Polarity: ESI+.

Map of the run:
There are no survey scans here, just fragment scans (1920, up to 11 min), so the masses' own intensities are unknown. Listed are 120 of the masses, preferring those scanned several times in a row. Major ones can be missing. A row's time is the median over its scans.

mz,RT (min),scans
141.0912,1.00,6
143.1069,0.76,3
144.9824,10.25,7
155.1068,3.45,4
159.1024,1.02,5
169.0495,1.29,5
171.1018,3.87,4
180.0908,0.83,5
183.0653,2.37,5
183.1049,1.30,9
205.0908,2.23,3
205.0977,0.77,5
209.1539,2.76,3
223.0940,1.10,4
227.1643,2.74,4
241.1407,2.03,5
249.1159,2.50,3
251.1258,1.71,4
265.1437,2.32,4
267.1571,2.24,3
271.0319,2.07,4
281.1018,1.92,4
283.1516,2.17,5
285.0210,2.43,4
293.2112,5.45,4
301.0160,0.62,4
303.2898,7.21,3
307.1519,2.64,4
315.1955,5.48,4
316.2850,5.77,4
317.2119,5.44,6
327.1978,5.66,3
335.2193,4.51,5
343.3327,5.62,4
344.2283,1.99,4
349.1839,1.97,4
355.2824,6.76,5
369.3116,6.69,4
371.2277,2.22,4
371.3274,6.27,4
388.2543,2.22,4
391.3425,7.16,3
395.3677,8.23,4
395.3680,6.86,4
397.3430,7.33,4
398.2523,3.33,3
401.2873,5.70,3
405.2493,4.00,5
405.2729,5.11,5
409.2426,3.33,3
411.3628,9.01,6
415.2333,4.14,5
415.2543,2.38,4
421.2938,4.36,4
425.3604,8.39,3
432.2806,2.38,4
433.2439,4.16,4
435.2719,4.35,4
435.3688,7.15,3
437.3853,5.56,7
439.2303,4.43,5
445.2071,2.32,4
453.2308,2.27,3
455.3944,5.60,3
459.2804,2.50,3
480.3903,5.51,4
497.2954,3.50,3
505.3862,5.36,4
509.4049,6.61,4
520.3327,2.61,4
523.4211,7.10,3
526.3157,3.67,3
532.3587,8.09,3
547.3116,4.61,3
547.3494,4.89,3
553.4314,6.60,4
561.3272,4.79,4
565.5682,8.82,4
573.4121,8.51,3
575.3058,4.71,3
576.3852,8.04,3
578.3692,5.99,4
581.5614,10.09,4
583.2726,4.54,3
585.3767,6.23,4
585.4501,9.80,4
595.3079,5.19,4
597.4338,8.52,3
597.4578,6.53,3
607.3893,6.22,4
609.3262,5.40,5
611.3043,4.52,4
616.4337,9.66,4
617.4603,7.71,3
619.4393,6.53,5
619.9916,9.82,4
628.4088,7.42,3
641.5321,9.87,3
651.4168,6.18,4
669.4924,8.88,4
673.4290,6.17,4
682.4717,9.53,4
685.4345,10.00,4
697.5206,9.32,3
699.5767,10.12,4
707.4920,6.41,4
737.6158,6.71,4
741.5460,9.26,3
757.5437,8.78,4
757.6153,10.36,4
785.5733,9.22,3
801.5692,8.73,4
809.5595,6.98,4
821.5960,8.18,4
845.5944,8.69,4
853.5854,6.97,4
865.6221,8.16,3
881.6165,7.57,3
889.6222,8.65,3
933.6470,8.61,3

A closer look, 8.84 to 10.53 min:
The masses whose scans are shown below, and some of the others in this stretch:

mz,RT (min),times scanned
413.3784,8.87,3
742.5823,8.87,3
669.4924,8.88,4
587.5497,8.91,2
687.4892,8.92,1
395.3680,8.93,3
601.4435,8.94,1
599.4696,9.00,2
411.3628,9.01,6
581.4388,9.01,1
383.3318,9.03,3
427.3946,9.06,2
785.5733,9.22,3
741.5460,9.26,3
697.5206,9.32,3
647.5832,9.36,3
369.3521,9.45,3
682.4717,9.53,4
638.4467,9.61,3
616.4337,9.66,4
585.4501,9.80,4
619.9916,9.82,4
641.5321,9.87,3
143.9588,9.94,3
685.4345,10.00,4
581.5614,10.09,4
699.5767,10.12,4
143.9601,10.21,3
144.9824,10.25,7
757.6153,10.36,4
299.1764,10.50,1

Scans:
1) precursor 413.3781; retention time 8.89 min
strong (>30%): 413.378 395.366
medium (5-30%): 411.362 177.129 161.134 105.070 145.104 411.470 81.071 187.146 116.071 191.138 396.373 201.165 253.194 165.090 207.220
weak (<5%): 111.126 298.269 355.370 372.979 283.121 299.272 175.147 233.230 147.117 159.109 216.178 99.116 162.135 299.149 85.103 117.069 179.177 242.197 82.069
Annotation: The ion is C29H49O+.

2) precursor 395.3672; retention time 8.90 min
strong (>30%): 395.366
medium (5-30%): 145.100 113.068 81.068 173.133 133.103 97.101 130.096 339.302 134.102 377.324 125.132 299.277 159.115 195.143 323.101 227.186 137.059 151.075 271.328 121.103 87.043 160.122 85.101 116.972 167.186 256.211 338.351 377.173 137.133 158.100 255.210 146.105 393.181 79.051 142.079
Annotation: The ion is C29H47+. A better scan would help confirm this.

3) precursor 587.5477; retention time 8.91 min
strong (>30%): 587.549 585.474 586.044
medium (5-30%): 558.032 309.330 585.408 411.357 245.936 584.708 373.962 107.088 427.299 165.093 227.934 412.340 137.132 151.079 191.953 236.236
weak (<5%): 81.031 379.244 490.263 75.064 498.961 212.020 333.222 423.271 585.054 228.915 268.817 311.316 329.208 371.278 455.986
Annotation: Tentative composition C36H72N2NaO2+. Another ion of the same compound would help confirm this. Some main peaks are unassigned, so the spectrum may be mixed.

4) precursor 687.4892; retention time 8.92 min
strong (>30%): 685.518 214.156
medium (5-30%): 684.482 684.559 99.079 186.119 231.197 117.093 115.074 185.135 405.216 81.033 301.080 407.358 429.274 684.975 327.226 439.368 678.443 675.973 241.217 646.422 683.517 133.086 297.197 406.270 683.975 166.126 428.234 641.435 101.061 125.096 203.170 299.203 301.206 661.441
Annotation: Fragments with one fitting formula: 125.096 C8H13O+. No formula scored well. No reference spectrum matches.

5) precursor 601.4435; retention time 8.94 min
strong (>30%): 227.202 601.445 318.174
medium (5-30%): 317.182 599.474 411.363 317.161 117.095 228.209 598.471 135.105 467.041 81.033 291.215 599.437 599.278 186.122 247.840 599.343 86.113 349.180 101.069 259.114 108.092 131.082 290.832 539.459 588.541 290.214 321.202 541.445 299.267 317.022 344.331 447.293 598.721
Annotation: Fragments with one fitting formula: 131.082 C5H11N2O2+, 81.033 C5H5O+. No formula scored well. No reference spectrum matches.

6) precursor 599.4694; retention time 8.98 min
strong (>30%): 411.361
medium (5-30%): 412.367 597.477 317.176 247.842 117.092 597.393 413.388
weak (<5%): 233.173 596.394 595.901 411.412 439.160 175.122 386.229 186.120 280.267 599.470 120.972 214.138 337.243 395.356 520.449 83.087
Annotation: Tentative composition C38H63O5+. A better scan would help confirm this. (p = 0.89).
Assigned peaks: 117.092 C6H13O2+; 317.176 C19H25O4+; 411.361 C29H47O+; 599.470 C38H63O5+ (precursor)

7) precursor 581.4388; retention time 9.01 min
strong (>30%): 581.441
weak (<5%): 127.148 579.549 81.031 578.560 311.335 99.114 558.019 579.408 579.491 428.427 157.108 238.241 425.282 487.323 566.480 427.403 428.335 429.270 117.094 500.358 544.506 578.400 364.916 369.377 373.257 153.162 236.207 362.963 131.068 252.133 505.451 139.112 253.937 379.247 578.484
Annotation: Fragments with one fitting formula: 139.112 C9H15O+, 127.148 C9H19+. No formula scored well. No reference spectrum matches.

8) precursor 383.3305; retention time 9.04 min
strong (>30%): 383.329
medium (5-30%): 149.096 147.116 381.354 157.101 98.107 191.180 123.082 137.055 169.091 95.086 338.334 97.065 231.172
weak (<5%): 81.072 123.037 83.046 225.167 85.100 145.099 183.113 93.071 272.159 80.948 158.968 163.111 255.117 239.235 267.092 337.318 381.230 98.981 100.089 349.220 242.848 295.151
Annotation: Tentative composition C27H43O+.

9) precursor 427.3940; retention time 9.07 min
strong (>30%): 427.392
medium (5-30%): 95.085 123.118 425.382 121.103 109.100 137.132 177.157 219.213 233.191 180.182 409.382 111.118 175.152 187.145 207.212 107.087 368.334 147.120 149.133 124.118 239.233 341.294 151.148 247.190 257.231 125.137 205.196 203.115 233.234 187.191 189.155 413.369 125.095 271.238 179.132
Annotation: The ion is C30H51O+.

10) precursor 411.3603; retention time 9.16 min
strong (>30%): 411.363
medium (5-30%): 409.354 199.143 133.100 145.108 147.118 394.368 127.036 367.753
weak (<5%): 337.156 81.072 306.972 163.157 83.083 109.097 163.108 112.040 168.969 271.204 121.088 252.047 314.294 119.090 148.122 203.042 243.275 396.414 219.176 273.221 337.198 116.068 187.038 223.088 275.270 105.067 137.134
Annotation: Tentative composition C29H47O+. A better scan would help confirm this.

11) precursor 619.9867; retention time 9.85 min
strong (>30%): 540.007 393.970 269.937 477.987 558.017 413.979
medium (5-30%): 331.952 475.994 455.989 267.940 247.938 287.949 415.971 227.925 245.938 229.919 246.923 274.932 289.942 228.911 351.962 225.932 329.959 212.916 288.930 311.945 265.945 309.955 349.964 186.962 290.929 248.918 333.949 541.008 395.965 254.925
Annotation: Likely inorganic or metal-containing ion. (p = 0.80)

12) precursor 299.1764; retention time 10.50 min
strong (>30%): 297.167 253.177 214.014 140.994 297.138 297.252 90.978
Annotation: Tentative composition C18H23N2O2+. A better scan would help confirm this.

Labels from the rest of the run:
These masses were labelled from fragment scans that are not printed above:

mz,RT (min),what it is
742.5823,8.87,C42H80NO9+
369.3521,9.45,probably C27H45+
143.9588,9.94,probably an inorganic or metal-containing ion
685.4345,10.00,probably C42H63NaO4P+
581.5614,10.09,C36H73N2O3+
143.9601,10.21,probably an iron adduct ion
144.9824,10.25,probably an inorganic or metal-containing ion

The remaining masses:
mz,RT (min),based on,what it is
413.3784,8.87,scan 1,probably C29H49O+
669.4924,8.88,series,"probably a PEG-type polymer or detergent, one of a series 44.026 Da apart in neutral mass"
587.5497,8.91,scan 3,tentatively C36H72N2NaO2+ (the spectrum may be mixed)
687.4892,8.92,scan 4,not assigned
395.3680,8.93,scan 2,probably C29H47+
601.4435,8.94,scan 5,not assigned
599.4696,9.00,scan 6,tentatively C38H63O5+
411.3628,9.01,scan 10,tentatively C29H47O+
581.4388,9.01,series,"probably a PEG-type polymer or detergent, one of a series 44.026 Da apart in neutral mass"
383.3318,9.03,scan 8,tentatively C27H43O+
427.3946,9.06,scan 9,probably C30H51O+
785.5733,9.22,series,"probably a PEG-type polymer or detergent, one of a series 44.026 Da apart in neutral mass"
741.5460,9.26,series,"probably a PEG-type polymer or detergent, one of a series 44.026 Da apart in neutral mass"
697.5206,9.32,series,"probably a PEG-type polymer or detergent, one of a series 44.026 Da apart in neutral mass"
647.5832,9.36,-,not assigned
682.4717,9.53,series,"probably a PEG-type polymer or detergent, one of a series 44.026 Da apart in neutral mass"
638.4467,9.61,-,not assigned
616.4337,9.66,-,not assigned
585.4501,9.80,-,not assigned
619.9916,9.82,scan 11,probably an inorganic or metal-containing ion
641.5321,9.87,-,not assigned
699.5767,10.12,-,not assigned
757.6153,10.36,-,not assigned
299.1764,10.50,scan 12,tentatively C18H23N2O2+